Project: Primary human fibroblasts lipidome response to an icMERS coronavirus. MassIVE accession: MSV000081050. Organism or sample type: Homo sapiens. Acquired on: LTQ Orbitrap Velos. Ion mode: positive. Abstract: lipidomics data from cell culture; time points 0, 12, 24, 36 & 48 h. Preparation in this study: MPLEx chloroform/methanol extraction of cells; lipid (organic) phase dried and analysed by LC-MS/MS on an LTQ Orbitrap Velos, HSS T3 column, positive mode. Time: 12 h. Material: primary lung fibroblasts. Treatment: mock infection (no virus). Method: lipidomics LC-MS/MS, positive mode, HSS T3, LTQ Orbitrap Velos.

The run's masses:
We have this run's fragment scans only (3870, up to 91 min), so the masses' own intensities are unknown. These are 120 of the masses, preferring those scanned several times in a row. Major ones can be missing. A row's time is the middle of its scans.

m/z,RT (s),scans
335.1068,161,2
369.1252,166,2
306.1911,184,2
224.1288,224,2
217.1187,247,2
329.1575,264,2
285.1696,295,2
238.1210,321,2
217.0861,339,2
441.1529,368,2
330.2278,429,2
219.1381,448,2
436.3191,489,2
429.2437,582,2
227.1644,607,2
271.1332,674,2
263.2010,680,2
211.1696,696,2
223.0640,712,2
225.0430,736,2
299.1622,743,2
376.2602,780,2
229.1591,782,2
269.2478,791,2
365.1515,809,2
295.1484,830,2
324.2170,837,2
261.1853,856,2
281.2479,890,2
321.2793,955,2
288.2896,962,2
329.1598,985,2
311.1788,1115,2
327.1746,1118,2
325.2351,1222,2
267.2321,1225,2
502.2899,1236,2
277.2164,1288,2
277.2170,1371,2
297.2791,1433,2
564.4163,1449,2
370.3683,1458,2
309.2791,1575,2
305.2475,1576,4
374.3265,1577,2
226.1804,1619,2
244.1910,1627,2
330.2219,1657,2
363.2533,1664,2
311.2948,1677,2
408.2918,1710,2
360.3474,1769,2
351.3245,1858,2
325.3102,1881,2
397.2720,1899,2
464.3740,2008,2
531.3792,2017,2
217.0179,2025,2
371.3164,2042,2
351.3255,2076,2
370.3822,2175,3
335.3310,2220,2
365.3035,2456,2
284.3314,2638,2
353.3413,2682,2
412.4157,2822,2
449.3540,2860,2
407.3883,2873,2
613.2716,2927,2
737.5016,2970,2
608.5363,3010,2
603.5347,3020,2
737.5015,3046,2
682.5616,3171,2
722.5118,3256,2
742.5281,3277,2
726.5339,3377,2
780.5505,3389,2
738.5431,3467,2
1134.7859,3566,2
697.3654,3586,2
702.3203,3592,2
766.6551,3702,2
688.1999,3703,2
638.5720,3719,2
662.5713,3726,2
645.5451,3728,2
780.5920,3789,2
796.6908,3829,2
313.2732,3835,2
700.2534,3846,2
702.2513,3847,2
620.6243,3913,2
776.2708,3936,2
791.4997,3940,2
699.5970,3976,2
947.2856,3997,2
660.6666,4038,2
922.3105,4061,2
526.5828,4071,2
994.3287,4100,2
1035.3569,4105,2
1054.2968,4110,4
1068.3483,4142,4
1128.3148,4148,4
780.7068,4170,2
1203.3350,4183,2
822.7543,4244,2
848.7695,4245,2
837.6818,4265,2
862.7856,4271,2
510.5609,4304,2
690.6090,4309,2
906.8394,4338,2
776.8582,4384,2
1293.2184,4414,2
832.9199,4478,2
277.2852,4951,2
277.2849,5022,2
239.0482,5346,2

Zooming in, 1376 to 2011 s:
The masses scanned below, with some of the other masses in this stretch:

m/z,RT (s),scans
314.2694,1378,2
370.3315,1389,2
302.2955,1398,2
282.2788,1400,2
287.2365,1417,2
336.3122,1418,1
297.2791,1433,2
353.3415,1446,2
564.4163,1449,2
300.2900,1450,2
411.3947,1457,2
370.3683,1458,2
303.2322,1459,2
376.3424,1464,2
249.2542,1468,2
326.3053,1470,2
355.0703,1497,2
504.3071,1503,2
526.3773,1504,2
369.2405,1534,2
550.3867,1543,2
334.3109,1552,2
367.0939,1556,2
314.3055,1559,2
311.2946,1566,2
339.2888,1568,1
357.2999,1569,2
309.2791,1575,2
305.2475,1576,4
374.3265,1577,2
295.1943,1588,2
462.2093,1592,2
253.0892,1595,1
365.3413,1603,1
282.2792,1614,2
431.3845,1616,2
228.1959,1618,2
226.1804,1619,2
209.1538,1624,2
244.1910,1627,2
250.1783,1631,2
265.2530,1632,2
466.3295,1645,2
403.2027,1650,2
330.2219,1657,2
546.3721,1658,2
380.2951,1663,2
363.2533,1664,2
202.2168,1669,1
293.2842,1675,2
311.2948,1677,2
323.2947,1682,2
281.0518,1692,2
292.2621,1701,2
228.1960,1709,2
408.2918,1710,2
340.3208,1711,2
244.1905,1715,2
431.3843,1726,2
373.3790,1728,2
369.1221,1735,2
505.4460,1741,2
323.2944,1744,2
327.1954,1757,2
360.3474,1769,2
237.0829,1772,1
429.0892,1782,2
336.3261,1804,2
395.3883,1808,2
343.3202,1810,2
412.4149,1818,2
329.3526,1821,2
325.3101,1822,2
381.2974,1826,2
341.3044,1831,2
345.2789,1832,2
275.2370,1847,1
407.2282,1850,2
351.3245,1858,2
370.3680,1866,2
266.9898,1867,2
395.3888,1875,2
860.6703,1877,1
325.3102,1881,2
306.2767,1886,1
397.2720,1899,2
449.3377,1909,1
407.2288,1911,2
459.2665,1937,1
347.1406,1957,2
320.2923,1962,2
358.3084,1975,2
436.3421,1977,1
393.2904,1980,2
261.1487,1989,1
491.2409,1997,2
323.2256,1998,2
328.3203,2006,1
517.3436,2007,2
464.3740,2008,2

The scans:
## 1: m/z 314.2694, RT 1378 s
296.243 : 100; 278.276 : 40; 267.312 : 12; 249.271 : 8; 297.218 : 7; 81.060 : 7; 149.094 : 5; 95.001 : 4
Ion formula probably C18H36NO3+. Much of the strong signal is not assigned to this ion.

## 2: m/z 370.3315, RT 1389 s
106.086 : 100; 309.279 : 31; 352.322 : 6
Likely the lipid FA 18:1 amide of diethanolamine (C22H43NO3, [M+H]+).
Peak assignments: 352.322 C22H42NO2+ (loss of H2O) | 309.279 C20H37O2+ (loss of C2H7NO) | 106.086 C4H12NO2+

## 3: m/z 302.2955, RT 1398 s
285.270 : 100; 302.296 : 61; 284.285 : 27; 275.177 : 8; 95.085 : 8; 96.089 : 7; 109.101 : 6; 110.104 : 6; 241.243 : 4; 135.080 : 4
Neutral losses: NH3 to 285.270, H2O to 284.285. Small ions: 95.085 C7H11+.

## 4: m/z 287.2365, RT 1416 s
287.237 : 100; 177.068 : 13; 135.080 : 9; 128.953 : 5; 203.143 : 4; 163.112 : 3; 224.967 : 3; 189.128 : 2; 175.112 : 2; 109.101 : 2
Ion formula C20H31O+; adduct and structure open.
Peak assignments: 287.237 C20H31O+ (precursor) | 203.143 C14H19O+ (loss of C6H12) | 189.128 C13H17O+ (loss of C7H14) | 175.112 C12H15O+ | 163.112 C11H15O+ | 135.080 C9H11O+ | 109.101 C8H13+
Ranked candidates for C20H30O [M+H]+: 11-oxomiltiradiene, CC(C)C1=CC(=O)C2=C(CCC3C(C)(C)CCCC23C)C1, p=0.13 | CC1(C)CCCC2(C)C1CCC1(C)c3cocc3CCC12, p=0.13 | CCCc1c(O)ccc2c1CCC1C(C)(C)CCCC21C, p=0.07 | other, p=0.67

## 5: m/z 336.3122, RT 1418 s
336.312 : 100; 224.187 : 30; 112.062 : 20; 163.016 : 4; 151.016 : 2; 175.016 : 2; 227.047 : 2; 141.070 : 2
C19H38N5+; most likely C19H37N5 as [M+H]+. No structure assigned. Class: Triazines.
Peak assignments: 336.312 C19H38N5+ (precursor) | 224.187 C11H22N5+ | 141.070 C11H9+
Ranked candidates for C19H37N5 [M+H]+: CC(C)(C)CC(C)(C)Nc1ncnc(NC(C)(C)CC(C)(C)C)n1, p=0.39 | 2-N,4-N-bis(2-ethylhexyl)-1,3,5-triazine-2,4-diamine, CCCCC(CC)CNc1ncnc(NCC(CC)CCCC)n1, p=0.06 | CCC(C)(C)C(C)(C)Nc1ncnc(NC(C)(C)C(C)(C)CC)n1, p=0.05 | other, p=0.50

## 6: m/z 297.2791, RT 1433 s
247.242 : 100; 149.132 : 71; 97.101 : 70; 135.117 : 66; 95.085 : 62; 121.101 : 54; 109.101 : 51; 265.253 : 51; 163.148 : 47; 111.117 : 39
C19H37O2+; most likely C19H36O2 as [M+H]+. No structure assigned. Class: Fatty Acyls.
Peak assignments: 265.253 C18H33O+ (loss of CH4O) | 247.242 C18H31+ | 163.148 C12H19+ | 149.132 C11H17+ | 135.117 C10H15+ | 121.101 C9H13+ | 111.117 C8H15+ | 109.101 C8H13+ | 97.101 C7H13+ | 95.085 C7H11+

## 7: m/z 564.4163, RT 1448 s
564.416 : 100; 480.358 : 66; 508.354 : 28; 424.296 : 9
Ion formula probably C35H54N3O3+.
Peak assignments: 564.416 C35H54N3O3+ (precursor) | 508.354 C31H46N3O3+ (loss of C4H8) | 480.358 C30H46N3O2+ (loss of C5H8O) | 424.296 C26H38N3O2+

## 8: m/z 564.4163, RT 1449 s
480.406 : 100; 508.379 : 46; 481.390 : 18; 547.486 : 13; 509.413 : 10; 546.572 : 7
Tentative formulas, best first: C35H54N3O3+, score 0.10.

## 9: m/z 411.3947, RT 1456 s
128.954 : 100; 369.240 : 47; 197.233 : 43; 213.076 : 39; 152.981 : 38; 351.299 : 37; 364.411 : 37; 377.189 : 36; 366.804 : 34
Ion formula probably C25H51N2O2+. This scan alone may not settle the call.

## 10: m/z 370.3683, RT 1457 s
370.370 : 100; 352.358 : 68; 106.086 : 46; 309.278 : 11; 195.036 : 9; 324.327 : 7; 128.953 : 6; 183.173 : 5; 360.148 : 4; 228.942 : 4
Neutral losses: H2O to 352.358, C2H6O to 324.327. Tentative formulas, best first: C23H48NO2+, score 0.96. If right, neutral C23H47NO2, [M+H]+. If C23H48NO2+: fragments: 352.358 C23H46NO+, 324.327 C21H42NO+, 183.173 C12H23O+, 106.086 C4H12NO2+.

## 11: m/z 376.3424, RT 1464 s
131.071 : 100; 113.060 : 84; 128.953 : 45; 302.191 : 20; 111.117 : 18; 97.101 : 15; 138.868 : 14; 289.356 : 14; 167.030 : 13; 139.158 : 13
Ion formula probably C21H46NO4+.
Peak assignments: 131.071 C6H11O3+ | 113.060 C6H9O2+ | 111.117 C8H15+ | 97.101 C7H13+

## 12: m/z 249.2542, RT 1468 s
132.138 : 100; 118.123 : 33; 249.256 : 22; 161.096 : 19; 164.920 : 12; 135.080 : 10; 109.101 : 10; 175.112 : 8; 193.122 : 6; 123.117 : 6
Small ions: 132.138 C7H18NO+, 118.123 C6H16NO+.

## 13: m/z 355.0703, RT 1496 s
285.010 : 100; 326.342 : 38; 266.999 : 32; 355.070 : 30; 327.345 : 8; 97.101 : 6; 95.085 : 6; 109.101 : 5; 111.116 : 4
Reads as siloxane background ion.

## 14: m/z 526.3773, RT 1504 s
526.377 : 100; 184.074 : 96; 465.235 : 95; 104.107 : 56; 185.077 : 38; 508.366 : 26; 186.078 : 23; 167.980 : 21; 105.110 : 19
Ion formula C26H55NO7P+; adduct and structure open. What was isolated is the M+2 isotope of that ion.

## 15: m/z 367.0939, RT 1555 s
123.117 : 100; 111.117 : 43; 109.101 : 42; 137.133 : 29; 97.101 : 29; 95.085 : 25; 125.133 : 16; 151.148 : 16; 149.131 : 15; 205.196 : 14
Small ions: 151.148 C11H19+, 137.133 C10H17+, 125.133 C9H17+, 123.117 C9H15+, 111.117 C8H15+, 109.101 C8H13+, 97.101 C7H13+, 95.085 C7H11+. Tentative formulas, best first: C17H20O7P+, score 0.42.

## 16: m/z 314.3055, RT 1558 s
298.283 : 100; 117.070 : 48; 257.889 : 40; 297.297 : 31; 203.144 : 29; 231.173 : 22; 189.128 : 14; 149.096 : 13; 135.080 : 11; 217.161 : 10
Ion formula probably C19H40NO2+. This scan alone may not settle the call. Much of the strong signal is not assigned to this ion.

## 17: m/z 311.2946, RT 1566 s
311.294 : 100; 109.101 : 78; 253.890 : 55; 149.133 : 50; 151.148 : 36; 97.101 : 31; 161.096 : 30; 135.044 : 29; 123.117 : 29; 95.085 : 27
C20H39O2+; most likely C20H38O2 as [M+H]+. No structure assigned.
Peak assignments: 311.294 C20H39O2+ (precursor) | 151.148 C11H19+ | 149.133 C11H17+ | 123.117 C9H15+ | 109.101 C8H13+ | 97.101 C7H13+ | 95.085 C7H11+

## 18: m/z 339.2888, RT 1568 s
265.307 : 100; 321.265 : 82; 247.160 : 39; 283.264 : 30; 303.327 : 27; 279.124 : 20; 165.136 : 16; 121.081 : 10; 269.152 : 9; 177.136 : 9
Ion formula probably C21H39O3+. This scan alone may not settle the call. Much of the strong signal is not assigned to this ion.

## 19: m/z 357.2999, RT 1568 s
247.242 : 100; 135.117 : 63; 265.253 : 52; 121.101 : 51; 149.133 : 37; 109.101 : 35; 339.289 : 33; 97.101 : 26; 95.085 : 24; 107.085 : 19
C21H41O4+; most likely C21H40O4 as [M+H]+. No structure assigned.
Peak assignments: 339.289 C21H39O3+ (loss of H2O) | 265.253 C18H33O+ (loss of C3H8O3) | 247.242 C18H31+ | 149.133 C11H17+ | 135.117 C10H15+ | 121.101 C9H13+ | 109.101 C8H13+ | 107.085 C8H11+ | 97.101 C7H13+ | 95.085 C7H11+

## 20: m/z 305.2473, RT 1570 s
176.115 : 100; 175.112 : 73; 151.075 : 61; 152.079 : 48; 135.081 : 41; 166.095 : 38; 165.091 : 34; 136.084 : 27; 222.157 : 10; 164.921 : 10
Ion formula C20H33O2+; adduct and structure open. Much of the strong signal is not assigned to this ion.

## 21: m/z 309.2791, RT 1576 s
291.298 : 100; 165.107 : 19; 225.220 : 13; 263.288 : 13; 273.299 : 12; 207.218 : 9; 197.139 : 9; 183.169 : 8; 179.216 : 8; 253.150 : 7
Ion formula probably C20H37O2+. This scan alone may not settle the call. Much of the strong signal is not assigned to this ion.

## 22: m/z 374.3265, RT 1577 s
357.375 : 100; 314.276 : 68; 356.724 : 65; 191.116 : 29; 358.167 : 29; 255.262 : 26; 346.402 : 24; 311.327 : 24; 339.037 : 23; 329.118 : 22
Ion formula probably C21H44NO4+. Much of the strong signal is not assigned to this ion.

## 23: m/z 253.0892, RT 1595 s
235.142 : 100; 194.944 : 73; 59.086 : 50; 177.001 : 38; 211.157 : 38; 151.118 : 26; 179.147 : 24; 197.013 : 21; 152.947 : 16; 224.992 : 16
No annotation.

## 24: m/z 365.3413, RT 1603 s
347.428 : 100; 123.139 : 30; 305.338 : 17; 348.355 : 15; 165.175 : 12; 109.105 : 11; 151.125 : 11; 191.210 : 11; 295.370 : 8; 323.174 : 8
Ion formula C24H45O2+; adduct and structure open. This scan alone may not settle the call. Much of the strong signal is not assigned to this ion.

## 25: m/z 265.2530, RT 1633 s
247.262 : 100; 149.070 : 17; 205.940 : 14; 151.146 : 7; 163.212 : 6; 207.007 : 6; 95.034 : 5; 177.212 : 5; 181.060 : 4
Ion formula C18H33O+; adduct and structure open. This scan alone may not settle the call. Much of the strong signal is not assigned to this ion.

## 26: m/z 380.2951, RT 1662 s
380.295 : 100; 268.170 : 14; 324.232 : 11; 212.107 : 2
C26H38NO+; most likely C26H37NO as [M+H]+. No structure assigned.
Peak assignments: 380.295 C26H38NO+ (precursor) | 324.232 C22H30NO+ (loss of C4H8) | 268.170 C18H22NO+ | 212.107 C14H14NO+
Ranked candidates for C26H37NO [M+H]+: 2-phenyl-N-(2,4,6-tritert-butylphenyl)acetamide, CC(C)(C)c1cc(C(C)(C)C)c(NC(=O)Cc2ccccc2)c(C(C)(C)C)c1, p=0.22 | Cc1ccc(C(=O)Nc2c(C(C)(C)C)cc(C(C)(C)C)cc2C(C)(C)C)cc1 (in silico), p=0.04 | other, p=0.74

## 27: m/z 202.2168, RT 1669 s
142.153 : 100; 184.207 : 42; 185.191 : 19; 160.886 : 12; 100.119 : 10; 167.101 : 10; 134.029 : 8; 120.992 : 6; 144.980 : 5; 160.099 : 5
Ion formula probably C12H28NO+. Much of the strong signal is not assigned to this ion.

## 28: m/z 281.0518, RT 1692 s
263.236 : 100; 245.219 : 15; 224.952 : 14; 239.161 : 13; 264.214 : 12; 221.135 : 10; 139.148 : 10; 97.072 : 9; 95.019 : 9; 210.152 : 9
No annotation.

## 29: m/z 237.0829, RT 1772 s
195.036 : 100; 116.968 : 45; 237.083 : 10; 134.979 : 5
Reads as inorganic or metal-containing ion.

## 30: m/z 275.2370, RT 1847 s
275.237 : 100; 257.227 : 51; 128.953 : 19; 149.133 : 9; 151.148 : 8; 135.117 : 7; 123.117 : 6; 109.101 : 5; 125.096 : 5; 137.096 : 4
C19H31O+; most likely C19H30O as [M+H]+. No structure assigned.
Peak assignments: 275.237 C19H31O+ (precursor) | 257.227 C19H29+ (loss of H2O) | 151.148 C11H19+ | 149.133 C11H17+ | 137.096 C9H13O+ | 135.117 C10H15+ | 125.096 C8H13O+ | 123.117 C9H15+ | 109.101 C8H13+

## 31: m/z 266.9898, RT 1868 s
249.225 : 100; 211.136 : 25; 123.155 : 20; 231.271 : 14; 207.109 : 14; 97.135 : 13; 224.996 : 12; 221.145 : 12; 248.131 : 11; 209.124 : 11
Reads as inorganic or metal-containing ion. This scan alone may not settle the call.

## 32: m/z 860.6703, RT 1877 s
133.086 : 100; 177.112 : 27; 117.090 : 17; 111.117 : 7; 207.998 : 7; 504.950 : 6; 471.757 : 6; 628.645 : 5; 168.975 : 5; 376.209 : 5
[M+NH4]+ of C44H90O14; a weak lead is CCCCCCCCCCCCCCCCCCOCCOCCOCCOCCOCCOCCOCCOCCOCCOCCOCCOCCOCCO or something close to it. Class: Organooxygen compounds.
Peak assignments: 177.112 C8H17O4+ | 133.086 C6H13O3+ | 117.090 C6H13O2+ | 111.117 C8H15+
Ranked candidates for C44H90O14 [M+NH4]+: CCCCCCCCCCCCCCCCCCOCCOCCOCCOCCOCCOCCOCCOCCOCCOCCOCCOCCOCCO, p=0.32 | other, p=0.68

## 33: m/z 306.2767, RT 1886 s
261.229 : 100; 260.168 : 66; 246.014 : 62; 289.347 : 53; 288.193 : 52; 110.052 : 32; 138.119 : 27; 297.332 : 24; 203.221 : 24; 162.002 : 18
Ion formula probably C18H37NNaO+. This ion alone may not settle the call. Much of the strong signal is not assigned to this ion.

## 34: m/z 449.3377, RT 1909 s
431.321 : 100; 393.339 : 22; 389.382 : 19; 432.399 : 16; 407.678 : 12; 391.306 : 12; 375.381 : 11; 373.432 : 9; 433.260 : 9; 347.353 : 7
Ion formula probably C26H45N2O4+.

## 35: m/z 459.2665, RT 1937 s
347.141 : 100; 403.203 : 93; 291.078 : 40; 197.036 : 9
Ion formula probably C27H40O4P+.
Peak assignments: 403.203 C23H32O4P+ (loss of C4H8) | 347.141 C19H24O4P+ | 291.078 C15H16O4P+ | 197.036 C9H10O3P+

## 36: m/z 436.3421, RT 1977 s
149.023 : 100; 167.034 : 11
Ion formula C26H46NO4+; adduct and structure open.
Peak assignments: 167.034 C8H7O4+ | 149.023 C8H5O3+
Ranked candidates for C26H42O4 [M+NH4]+: Dinonyl phthalate, CCCCCCCCCOC(=O)c1ccccc1C(=O)OCCCCCCCCC, p=0.11 | 2-octadecoxycarbonylbenzoic acid, CCCCCCCCCCCCCCCCCCOC(=O)c1ccccc1C(=O)O, p=0.08 | 2-(16-methylheptadecan-7-yloxycarbonyl)benzoic acid, CCCCCCC(CCCCCCCCC(C)C)OC(=O)c1ccccc1C(=O)O, p=0.06 | 2-(16-methylheptadecan-5-yloxycarbonyl)benzoic acid, CCCCC(CCCCCCCCCCC(C)C)OC(=O)c1ccccc1C(=O)O, p=0.04 | 2-octadecan-5-yloxycarbonylbenzoic acid, CCCCCCCCCCCCCC(CCCC)OC(=O)c1ccccc1C(=O)O, p=0.04 | other, p=0.67

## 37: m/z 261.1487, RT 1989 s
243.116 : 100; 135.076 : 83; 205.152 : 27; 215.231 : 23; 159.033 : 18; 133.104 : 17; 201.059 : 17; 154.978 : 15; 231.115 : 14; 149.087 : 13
Ion formula probably C16H21O3+. This scan alone may not settle the call. Much of the strong signal is not assigned to this ion.

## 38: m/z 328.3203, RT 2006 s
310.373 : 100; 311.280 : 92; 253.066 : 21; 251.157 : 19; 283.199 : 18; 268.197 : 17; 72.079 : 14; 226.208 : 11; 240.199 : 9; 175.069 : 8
Ion formula probably C20H42NO2+.

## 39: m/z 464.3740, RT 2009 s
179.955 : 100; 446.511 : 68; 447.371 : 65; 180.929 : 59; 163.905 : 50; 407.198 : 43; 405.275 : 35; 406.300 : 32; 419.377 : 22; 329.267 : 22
Ion formula probably C28H50NO4+. Much of the strong signal is not assigned to this ion.

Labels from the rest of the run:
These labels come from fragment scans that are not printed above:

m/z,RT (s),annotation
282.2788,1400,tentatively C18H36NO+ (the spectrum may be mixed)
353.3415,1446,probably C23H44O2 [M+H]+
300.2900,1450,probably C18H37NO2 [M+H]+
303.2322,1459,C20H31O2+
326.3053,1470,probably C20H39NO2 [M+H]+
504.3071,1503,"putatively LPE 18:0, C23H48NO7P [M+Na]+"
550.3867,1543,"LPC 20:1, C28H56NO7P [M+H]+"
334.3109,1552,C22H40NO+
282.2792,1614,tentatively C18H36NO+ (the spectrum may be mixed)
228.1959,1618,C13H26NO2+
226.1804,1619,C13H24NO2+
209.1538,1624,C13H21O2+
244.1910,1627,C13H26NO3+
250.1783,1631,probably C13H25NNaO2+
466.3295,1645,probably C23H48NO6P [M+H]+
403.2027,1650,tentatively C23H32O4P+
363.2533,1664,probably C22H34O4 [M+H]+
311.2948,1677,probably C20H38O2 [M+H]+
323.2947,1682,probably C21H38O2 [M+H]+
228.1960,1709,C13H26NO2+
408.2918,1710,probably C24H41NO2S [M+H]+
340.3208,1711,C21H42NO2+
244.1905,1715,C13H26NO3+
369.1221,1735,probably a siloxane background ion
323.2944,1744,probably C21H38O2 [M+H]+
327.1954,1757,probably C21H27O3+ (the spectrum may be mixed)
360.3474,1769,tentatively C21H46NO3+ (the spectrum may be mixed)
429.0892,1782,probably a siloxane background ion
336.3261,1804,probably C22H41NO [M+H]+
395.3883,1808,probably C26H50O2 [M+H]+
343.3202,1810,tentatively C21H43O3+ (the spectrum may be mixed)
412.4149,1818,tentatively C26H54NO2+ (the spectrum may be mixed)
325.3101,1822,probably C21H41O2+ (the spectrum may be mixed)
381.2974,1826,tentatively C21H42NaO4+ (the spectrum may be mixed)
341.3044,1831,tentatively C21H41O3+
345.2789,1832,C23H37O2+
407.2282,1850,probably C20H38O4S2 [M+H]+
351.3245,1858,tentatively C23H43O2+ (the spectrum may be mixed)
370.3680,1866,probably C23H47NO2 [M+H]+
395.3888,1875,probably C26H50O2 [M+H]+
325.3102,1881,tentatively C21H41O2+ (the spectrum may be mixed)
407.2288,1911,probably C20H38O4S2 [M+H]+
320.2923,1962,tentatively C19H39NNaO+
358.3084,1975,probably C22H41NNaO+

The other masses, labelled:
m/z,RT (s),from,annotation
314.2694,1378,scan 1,tentatively C18H36NO3+ (the spectrum may be mixed)
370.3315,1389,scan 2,"likely FA 18:1 amide of diethanolamine, C22H43NO3 [M+H]+, usually a lab contaminant"
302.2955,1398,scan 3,unassigned
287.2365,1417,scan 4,C20H31O+
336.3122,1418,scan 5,probably C19H37N5 [M+H]+
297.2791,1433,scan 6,probably C19H36O2 [M+H]+
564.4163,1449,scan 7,tentatively C35H54N3O3+
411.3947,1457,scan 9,tentatively C25H51N2O2+
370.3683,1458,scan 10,unassigned
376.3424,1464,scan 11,tentatively C21H46NO4+
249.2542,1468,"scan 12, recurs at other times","unassigned (perhaps background, or a peak's tail)"
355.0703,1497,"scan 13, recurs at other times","probably a siloxane background ion (perhaps background, or a peak's tail)"
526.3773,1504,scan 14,perhaps an isotope peak of C26H55NO7P+
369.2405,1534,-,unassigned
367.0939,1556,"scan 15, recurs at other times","unassigned (perhaps background, or a peak's tail)"
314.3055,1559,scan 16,tentatively C19H40NO2+ (the spectrum may be mixed)
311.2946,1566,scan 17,probably C20H38O2 [M+H]+
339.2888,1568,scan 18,tentatively C21H39O3+ (the spectrum may be mixed)
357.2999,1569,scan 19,probably C21H40O4 [M+H]+
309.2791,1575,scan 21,tentatively C20H37O2+ (the spectrum may be mixed)
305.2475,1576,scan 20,probably C20H33O2+ (the spectrum may be mixed)
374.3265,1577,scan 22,tentatively C21H44NO4+ (the spectrum may be mixed)
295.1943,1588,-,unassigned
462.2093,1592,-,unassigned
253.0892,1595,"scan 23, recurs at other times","unassigned (perhaps background, or a peak's tail)"
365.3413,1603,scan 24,probably C24H45O2+ (the spectrum may be mixed)
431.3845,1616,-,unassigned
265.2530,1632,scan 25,probably C18H33O+ (the spectrum may be mixed)
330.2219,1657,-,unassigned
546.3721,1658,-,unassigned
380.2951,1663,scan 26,probably C26H37NO [M+H]+
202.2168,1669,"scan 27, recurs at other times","tentatively C12H28NO+ (the spectrum may be mixed) (perhaps background, or a peak's tail)"
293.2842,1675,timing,probably [M+H-H2O]+ of the molecule that gives 311.2948 (C20H38O2)
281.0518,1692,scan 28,unassigned
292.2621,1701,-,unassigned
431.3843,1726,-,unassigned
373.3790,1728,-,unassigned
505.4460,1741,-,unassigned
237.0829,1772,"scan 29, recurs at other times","probably an inorganic or metal-containing ion (perhaps background, or a peak's tail)"
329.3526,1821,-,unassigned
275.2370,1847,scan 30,probably C19H30O [M+H]+
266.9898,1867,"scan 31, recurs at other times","probably an inorganic or metal-containing ion (perhaps background, or a peak's tail)"
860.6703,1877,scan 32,"tentatively CCCCCCCCCCCCCCCCCCOCCOCCOCCOCCOCCOCCOCCOCCOCCOCCOCCOCCOCCO or an isomer, C44H90O14 [M+NH4]+, usually a lab contaminant"
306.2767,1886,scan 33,tentatively C18H37NNaO+ (the spectrum may be mixed)
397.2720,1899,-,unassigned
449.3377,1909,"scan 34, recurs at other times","tentatively C26H45N2O4+ (perhaps background, or a peak's tail)"
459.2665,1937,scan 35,tentatively C27H40O4P+
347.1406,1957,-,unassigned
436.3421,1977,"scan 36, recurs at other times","C26H46NO4+ (perhaps background, or a peak's tail)"
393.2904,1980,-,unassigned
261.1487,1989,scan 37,tentatively C16H21O3+ (the spectrum may be mixed)
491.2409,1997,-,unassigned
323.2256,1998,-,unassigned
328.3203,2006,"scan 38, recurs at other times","tentatively C20H42NO2+ (perhaps background, or a peak's tail)"
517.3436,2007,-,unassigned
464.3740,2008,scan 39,tentatively C28H50NO4+ (the spectrum may be mixed)

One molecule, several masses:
- At 1677 s, 2 masses probably come from one molecule, C20H38O2: 311.2948 [M+H]+ and 293.2842 [M+H-H2O]+.